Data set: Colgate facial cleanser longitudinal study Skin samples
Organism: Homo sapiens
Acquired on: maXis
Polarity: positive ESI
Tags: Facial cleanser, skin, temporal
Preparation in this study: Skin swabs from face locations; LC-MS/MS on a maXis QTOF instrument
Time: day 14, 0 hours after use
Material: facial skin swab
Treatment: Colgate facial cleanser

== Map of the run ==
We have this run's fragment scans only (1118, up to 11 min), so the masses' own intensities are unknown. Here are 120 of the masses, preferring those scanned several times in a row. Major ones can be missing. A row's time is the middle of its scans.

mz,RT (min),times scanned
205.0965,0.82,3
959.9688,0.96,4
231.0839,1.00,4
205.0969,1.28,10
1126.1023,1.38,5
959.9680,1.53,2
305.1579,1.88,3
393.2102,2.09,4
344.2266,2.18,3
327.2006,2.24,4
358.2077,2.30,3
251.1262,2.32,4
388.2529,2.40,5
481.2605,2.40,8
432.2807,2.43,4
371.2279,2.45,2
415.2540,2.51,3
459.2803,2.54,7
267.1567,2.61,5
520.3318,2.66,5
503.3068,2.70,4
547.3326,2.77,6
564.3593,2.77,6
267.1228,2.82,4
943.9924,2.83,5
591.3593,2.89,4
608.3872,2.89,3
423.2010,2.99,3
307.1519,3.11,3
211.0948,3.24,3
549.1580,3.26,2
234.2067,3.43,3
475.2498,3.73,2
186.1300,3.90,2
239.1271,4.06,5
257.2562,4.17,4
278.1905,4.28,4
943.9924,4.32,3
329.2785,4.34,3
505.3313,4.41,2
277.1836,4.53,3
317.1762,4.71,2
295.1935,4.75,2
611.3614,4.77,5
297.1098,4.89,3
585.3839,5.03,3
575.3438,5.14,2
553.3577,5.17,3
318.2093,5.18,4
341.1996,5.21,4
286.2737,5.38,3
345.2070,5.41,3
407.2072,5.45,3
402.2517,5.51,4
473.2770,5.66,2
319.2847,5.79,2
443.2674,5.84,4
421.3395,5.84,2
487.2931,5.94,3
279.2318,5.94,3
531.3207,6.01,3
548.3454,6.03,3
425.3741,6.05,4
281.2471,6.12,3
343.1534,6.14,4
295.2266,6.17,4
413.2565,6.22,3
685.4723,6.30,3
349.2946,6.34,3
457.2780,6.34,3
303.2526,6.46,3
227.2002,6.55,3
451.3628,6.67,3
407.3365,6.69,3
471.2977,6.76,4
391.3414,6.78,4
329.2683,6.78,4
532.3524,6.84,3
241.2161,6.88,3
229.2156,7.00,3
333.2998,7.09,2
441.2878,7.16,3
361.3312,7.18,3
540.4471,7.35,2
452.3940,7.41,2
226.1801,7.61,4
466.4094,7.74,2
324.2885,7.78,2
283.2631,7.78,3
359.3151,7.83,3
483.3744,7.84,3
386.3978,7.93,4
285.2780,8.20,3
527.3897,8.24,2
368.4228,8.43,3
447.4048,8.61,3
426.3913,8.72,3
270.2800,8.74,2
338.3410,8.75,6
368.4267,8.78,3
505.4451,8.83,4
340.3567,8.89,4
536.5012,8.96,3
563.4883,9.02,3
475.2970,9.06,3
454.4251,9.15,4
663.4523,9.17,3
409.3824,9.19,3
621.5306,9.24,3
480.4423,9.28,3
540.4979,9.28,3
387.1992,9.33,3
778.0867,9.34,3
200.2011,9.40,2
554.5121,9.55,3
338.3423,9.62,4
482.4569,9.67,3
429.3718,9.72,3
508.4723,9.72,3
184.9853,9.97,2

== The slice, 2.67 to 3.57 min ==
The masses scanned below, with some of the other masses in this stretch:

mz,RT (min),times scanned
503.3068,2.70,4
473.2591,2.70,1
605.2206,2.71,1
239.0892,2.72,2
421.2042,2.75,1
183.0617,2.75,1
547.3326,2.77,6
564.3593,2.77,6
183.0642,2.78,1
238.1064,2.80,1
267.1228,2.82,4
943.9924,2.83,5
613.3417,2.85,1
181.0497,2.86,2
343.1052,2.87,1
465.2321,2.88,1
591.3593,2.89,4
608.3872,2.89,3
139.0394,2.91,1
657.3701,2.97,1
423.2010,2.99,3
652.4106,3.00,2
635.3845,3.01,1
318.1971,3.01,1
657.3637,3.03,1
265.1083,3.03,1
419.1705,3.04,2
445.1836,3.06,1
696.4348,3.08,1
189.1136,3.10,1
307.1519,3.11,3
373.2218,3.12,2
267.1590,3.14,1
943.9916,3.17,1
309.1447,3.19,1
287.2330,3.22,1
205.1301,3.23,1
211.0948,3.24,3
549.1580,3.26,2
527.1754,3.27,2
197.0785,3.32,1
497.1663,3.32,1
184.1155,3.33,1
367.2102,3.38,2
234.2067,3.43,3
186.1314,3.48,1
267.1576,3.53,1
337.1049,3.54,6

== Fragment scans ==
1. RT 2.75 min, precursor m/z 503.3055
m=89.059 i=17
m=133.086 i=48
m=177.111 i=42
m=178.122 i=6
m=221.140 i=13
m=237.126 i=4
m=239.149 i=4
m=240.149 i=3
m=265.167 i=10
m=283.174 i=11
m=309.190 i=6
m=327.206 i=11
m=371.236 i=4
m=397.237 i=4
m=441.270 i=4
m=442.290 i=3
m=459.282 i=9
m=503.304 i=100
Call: Ion formula C22H47O12+; adduct and structure open. (p = 0.99).
Assigned peaks:
- 89.059: C4H9O2+
- 133.086: C6H13O3+
- 177.111: C8H17O4+
- 221.140: C10H21O5+
- 237.126: C17H17O+
- 239.149: C10H23O6+
- 283.174: C12H27O7+
- 309.190: C14H29O7+
- 441.270: C20H41O10+ (C2H6O2 lost)
- 459.282: C20H43O11+ (C2H4O lost)
- 503.304: precursor

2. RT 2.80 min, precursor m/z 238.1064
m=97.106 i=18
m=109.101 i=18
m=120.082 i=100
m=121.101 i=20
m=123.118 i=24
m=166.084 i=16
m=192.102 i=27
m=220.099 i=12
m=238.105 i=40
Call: Ion formula C12H16NO4+; adduct and structure open. (p = 1.00). Likely class: Carboxylic acids and derivatives.
Assigned peaks:
- 109.101: C8H13+
- 120.082: C8H10N+
- 121.101: C9H13+
- 123.118: C9H15+
- 192.102: C11H14NO2+ (CH2O2 lost)
- 238.105: precursor

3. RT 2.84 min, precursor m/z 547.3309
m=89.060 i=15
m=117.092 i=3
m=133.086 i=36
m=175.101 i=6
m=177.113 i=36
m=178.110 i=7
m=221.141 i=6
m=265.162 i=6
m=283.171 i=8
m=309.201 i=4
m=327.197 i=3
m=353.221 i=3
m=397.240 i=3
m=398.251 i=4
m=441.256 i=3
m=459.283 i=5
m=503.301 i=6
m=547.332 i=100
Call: Tentatively dodecaethylene glycol, OCCOCCOCCOCCOCCOCCOCCOCCOCCOCCOCCOCCO (C24H50O13, [M+H]+). A better scan would help confirm this. (p = 0.56).
Ranked candidates for C24H50O13 [M+H]+:
- dodecaethylene glycol, OCCOCCOCCOCCOCCOCCOCCOCCOCCOCCOCCOCCO: 56%
- OCCOCCOCCOCCOCCOCCCCOCCOCCOCCOCCOCCOO: 10%
- COC(COCCOCCOCCOCCOCCOCCOCCOCCOCCOCCO)OC: 4%
- something else: 30%
Assigned peaks:
- 89.060: C4H9O2+
- 117.092: C6H13O2+
- 133.086: C6H13O3+
- 177.113: C8H17O4+
- 397.240: C18H37O9+
- 459.283: C20H43O11+ (C4H8O2 lost)
- 547.332: precursor

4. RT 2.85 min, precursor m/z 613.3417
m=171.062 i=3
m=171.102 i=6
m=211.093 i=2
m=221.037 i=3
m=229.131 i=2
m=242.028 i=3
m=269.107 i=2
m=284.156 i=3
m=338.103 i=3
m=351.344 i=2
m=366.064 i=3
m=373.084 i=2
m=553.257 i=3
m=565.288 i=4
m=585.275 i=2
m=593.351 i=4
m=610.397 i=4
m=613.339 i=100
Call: Best ion formula, uncertain: C26H54NaO14+. This ion alone may not settle the call.

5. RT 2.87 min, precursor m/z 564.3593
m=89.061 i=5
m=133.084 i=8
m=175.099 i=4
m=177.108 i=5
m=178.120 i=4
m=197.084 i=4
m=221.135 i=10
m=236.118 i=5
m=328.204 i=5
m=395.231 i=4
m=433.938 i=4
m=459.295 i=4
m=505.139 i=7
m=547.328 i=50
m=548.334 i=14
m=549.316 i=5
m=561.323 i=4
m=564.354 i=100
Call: Elutes with scan 3, and together they fit one molecule, C24H50O13, as [M+H]+ there and [M+NH4]+ here. dodecaethylene glycol, OCCOCCOCCOCCOCCOCCOCCOCCOCCOCCOCCOCCO; C24H50O13, [M+NH4]+. No standard was run. A better scan would help confirm this. (p = 0.91).
Ranked candidates for C24H50O13 [M+NH4]+:
- dodecaethylene glycol, OCCOCCOCCOCCOCCOCCOCCOCCOCCOCCOCCOCCO: 91%
- something else: 9%
Assigned peaks:
- 89.061: C4H9O2+ from *CCOCCO
- 547.328: C24H51O13+ (NH3 lost)
- 564.354: precursor

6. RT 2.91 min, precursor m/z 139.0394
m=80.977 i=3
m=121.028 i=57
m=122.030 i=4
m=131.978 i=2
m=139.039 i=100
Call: Likely formula C7H6O3 ([M+H]+, ion C7H7O3+). (p = 0.71).
Ranked candidates for C7H6O3 [M+H]+:
- Salicylic acid, O=C(O)c1ccccc1O: 15%
- something else: 85%
Assigned peaks:
- 121.028: C7H5O2+ (H2O lost)
- 139.039: precursor

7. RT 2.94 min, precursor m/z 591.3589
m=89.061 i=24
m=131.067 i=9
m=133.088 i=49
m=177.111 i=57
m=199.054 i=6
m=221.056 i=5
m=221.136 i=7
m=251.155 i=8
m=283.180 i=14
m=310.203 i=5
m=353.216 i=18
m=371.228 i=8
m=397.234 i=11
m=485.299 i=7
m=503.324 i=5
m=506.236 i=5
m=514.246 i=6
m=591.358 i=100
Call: Likely HO-PEG13-OH, OCCOCCOCCOCCOCCOCCOCCOCCOCCOCCOCCOCCOCCO (C26H54O14, [M+H]+).

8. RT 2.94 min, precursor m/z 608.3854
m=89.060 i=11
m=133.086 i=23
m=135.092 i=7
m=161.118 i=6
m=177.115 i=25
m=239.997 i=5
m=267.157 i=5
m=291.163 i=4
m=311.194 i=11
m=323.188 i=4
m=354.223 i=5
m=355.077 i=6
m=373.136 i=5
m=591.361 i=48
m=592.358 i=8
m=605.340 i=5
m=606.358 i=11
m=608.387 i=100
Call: Appears at about the same time as scan 7, and together they fit one molecule, C26H54O14, as [M+H]+ there and [M+NH4]+ here. The ion is then C26H58NO14+.
Assigned peaks:
- 89.060: C4H9O2+
- 133.086: C6H13O3+
- 161.118: C8H17O3+
- 239.997: C5H6NO10+
- 267.157: C15H23O4+
- 591.361: C26H55O14+ (NH3 lost)
- 592.358: C25H54NO14+ (CH4 lost)
- 608.387: precursor

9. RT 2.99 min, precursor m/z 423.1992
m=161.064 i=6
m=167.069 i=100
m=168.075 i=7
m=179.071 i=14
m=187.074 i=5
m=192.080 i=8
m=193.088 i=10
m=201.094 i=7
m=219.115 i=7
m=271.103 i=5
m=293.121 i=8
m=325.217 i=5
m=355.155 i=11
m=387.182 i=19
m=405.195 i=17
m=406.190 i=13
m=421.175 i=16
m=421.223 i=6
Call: Likely formula C22H30O8 ([M+H]+, ion C22H31O8+). (p = 0.81).
Ranked candidates for C22H30O8 [M+H]+:
- 5,5'-Dimethoxysecoisolariciresinol, COc1cc(CC(CO)C(CO)Cc2cc(OC)c(O)c(OC)c2)cc(OC)c1O: 37%
- 1,4-bis(3,4,5-trimethoxyphenyl)butane-1,4-diol, COc1cc(C(O)CCC(O)c2cc(OC)c(OC)c(OC)c2)cc(OC)c1OC: 3%
- something else: 60%
Assigned peaks:
- 167.069: C9H11O3+
- 179.071: C10H11O3+
- 187.074: C12H11O2+
- 293.121: C12H21O8+
- 355.155: C21H23O5+
- 387.182: C22H27O6+ (2 H2O lost)

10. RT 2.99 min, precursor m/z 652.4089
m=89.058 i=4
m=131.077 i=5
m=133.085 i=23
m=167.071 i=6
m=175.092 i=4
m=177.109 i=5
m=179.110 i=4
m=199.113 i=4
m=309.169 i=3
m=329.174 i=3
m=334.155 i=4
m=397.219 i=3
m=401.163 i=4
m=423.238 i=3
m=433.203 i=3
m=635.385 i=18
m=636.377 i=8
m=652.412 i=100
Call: Best ion formula, uncertain: C28H62NO15+. (p = 0.58).
Assigned peaks:
- 133.085: C6H13O3+
- 167.071: C9H11O3+
- 199.113: C14H15O+
- 309.169: C17H25O5+
- 329.174: C20H25O4+
- 635.385: C28H59O15+ (NH3 lost)
- 636.377: C27H58NO15+ (CH4 lost)
- 652.412: precursor

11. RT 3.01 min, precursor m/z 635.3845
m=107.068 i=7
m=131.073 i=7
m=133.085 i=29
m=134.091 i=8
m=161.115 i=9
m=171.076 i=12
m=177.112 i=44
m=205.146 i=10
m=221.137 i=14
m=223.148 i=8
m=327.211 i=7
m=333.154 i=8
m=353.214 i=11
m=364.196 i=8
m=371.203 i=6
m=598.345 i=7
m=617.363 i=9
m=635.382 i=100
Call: Best ion formula, uncertain: C28H59O15+. A better scan would help confirm this.

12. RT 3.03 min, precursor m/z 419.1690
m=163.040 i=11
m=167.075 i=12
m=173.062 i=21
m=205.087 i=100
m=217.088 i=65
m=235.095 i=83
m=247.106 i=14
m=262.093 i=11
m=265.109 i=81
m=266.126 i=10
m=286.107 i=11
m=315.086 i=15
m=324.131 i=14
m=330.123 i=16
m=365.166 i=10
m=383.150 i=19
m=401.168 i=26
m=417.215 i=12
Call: Tentatively syringaresinol, COc1cc(C2OCC3C(c4cc(OC)c(O)c(OC)c4)OCC23)cc(OC)c1O or a related isomer (C22H26O8, [M+H]+).

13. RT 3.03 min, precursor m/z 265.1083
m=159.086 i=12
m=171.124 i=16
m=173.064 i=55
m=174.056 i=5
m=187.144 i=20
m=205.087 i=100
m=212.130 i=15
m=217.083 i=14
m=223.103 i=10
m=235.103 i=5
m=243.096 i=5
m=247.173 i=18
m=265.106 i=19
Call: Ion formula C14H17O5+; adduct and structure open. A better scan would help confirm this.

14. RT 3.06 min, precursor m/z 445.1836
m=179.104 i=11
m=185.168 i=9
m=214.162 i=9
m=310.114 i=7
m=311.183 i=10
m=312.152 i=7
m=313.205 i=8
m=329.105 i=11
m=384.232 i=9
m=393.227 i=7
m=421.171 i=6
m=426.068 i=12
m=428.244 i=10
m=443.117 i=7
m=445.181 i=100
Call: Appears at about the same time as scan 9, and together they fit one molecule, C22H30O8, as [M+H]+ there and [M+Na]+ here. So this ion is probably C22H30NaO8+.

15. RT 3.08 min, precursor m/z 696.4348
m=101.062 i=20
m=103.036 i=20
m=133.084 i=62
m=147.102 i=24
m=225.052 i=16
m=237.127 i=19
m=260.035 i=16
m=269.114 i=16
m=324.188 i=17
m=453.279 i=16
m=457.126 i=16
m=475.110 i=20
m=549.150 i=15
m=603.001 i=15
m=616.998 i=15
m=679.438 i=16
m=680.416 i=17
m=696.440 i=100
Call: Ion formula C30H66NO16+; adduct and structure open. A better scan would help confirm this.

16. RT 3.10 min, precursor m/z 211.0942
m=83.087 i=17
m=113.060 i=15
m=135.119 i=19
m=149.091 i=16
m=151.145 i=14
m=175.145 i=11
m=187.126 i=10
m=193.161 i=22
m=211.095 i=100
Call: Best ion formula, uncertain: C9H16NaO4+. A better scan would help confirm this.

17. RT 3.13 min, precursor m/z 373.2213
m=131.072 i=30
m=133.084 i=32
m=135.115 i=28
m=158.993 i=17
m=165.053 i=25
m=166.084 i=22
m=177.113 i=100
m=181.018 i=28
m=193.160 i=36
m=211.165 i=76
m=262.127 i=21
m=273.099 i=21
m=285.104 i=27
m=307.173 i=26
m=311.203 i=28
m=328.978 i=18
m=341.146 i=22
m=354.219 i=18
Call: Ion formula C19H33O7+; adduct and structure open. A better scan would help confirm this. Some main peaks are unassigned, so the spectrum may be mixed.

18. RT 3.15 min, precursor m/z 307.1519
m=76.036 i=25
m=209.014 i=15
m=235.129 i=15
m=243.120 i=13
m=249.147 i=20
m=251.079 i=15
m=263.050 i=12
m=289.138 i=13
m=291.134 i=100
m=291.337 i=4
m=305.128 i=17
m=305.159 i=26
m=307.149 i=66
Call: Best ion formula, uncertain: C15H24NaO5+. A better scan would help confirm this.

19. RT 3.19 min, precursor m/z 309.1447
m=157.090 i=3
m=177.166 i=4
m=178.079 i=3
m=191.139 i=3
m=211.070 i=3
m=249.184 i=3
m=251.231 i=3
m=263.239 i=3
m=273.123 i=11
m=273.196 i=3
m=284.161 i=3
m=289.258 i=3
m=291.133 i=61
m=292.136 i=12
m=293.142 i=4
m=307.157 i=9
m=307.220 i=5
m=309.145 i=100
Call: Mass differences fit H2O to 291.133, 2 H2O to 273.123. Candidate ion formulas, none certain: C15H21N2O5+ 0.65. The first would be C15H20N2O5 as [M+H]+. Under C15H21N2O5+: fragment formulas: 291.133 C15H19N2O4+, 273.123 C15H17N2O3+, 211.070 C9H11N2O4+. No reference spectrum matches.

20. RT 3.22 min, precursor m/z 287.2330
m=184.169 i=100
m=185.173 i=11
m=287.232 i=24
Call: Tentatively carboxymethyl-dimethyl-[3-(octanoylamino)propyl]azanium, CCCCCCCC(=O)NCCC[N+](C)(C)CC(=O)[O-] (C15H30N2O3, [M+H]+). A better scan would help confirm this. (p = 0.70).
Ranked candidates for C15H30N2O3 [M+H]+:
- carboxymethyl-dimethyl-[3-(octanoylamino)propyl]azanium, CCCCCCCC(=O)NCCC[N+](C)(C)CC(=O)[O-]: 70%
- something else: 30%
Assigned peaks:
- 184.169: C11H22NO+
- 287.232: precursor

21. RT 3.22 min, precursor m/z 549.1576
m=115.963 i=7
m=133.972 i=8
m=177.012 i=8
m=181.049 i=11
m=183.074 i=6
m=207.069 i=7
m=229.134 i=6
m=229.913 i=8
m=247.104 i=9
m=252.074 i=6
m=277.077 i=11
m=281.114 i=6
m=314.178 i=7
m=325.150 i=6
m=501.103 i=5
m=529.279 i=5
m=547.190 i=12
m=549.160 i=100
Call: Best ion formula, uncertain: C24H30NaO13+. A better scan would help confirm this.

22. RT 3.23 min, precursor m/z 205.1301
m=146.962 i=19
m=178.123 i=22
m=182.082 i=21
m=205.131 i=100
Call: Ion formula C10H18N2NaO+; adduct and structure open. A better scan would help confirm this.

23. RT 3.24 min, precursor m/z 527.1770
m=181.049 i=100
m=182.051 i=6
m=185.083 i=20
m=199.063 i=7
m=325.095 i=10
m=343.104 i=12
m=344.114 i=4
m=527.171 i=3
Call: Likely formula C24H30O13 ([M+H]+, ion C24H31O13+). A better scan would help confirm this. (p = 0.77).
Ranked candidates for C24H30O13 [M+H]+:
- COc1cc(C(=O)OCC2OC(Oc3cc(OC)c(OC)c(OC)c3)C(O)C(O)C2O)cc(OC)c1O: 16%
- something else: 84%
Assigned peaks:
- 181.049: C9H9O4+
- 343.104: C15H19O9+
- 527.171: precursor

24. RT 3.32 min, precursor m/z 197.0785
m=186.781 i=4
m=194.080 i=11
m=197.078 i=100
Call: Ion formula C8H14NaO4+; adduct and structure open. A better scan would help confirm this.

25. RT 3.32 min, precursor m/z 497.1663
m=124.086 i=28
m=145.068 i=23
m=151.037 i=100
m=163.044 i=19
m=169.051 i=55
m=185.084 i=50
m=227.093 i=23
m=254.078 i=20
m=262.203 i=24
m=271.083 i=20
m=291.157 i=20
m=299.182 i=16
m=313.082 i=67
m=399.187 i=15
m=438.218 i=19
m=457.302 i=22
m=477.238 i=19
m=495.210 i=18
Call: Best ion formula, uncertain: C23H29O12+. A better scan would help confirm this. Some main peaks are unassigned, so the spectrum may be mixed.

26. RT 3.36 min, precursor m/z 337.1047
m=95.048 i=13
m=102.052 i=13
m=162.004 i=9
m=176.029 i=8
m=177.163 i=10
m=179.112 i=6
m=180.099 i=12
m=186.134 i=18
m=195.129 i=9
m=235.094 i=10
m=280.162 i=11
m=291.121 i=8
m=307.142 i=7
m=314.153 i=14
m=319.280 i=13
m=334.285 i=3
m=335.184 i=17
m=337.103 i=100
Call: Best ion formula, uncertain: C18H18NaO5+. This ion alone may not settle the call.

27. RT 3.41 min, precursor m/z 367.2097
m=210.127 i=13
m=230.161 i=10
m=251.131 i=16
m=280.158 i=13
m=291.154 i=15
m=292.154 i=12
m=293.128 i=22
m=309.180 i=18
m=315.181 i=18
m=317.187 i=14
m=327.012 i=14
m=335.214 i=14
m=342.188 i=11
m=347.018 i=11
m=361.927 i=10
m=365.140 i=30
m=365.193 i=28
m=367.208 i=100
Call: Best ion formula, uncertain: C18H32NaO6+. A better scan would help confirm this. Some main peaks are unassigned, so the spectrum may be mixed.

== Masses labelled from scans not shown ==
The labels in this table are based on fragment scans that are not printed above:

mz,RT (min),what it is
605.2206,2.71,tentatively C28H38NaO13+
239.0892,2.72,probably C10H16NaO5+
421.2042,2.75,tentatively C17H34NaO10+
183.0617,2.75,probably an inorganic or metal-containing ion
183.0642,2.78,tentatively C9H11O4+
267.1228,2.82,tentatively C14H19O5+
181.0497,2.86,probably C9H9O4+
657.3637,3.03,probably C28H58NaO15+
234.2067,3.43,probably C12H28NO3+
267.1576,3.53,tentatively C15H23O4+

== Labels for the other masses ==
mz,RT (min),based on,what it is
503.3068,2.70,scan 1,"C22H47O12+, in a PEG-type series, so probably a contaminant"
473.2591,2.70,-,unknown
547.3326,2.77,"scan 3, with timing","probably [M+H]+ of the molecule that gives 564.3593 (likely dodecaethylene glycol), usually a lab contaminant"
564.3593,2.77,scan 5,"likely dodecaethylene glycol, C24H50O13 [M+NH4]+, usually a lab contaminant"
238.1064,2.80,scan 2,C12H16NO4+
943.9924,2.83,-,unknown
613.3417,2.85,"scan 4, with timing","probably [M+Na]+ of the molecule that gives 591.3593 (likely HO-PEG13-OH), usually a lab contaminant"
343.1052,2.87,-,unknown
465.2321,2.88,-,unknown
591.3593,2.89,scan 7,"likely HO-PEG13-OH, C26H54O14 [M+H]+, usually a lab contaminant"
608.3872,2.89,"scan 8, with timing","probably [M+NH4]+ of the molecule that gives 591.3593 (likely HO-PEG13-OH), usually a lab contaminant"
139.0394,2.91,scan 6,probably C7H6O3 [M+H]+
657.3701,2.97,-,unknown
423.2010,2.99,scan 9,probably C22H30O8 [M+H]+
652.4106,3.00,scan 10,"tentatively C28H62NO15+, in a PEG-type series, so probably a contaminant"
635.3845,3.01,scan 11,"tentatively C28H59O15+, in a PEG-type series, so probably a contaminant"
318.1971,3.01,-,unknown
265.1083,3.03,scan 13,probably C14H17O5+
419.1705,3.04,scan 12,"tentatively syringaresinol or an isomer, C22H26O8 [M+H]+"
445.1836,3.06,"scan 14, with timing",probably [M+Na]+ of the molecule that gives 423.2010 (C22H30O8)
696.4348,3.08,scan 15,"probably C30H66NO16+, in a PEG-type series, so probably a contaminant"
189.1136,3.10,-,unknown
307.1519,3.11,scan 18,tentatively C15H24NaO5+
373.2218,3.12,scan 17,probably C19H33O7+ (the spectrum may be mixed)
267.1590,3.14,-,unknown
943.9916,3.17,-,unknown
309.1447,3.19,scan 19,unknown
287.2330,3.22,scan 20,"tentatively carboxymethyl-dimethyl-[3-(octanoylamino)propyl]azanium, C15H30N2O3 [M+H]+, usually a lab contaminant"
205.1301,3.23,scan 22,probably C10H18N2NaO+
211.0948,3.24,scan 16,tentatively C9H16NaO4+
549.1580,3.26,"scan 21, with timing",probably [M+Na]+ of the molecule that gives 527.1754 (C24H30O13)
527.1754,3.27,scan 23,probably C24H30O13 [M+H]+
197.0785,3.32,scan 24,probably C8H14NaO4+
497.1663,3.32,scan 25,tentatively C23H29O12+ (the spectrum may be mixed)
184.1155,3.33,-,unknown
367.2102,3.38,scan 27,tentatively C18H32NaO6+ (the spectrum may be mixed)
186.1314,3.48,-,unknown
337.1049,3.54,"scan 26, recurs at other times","tentatively C18H18NaO5+ (perhaps background, or a peak's tail)"

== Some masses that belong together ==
- At 2.77 min, 2 masses probably come from one molecule, likely dodecaethylene glycol (C24H50O13), usually a lab contaminant: 564.3593 [M+NH4]+ and 547.3326 [M+H]+.
- At 2.89 min, 3 masses probably come from one molecule, likely HO-PEG13-OH (C26H54O14), usually a lab contaminant: 591.3593 [M+H]+, 613.3417 [M+Na]+ and 608.3872 [M+NH4]+.
- At 2.99 min, 2 masses probably come from one molecule, C22H30O8: 423.2010 [M+H]+ and 445.1836 [M+Na]+.
- At 3.27 min, 2 masses probably come from one molecule, C24H30O13: 527.1754 [M+H]+ and 549.1580 [M+Na]+.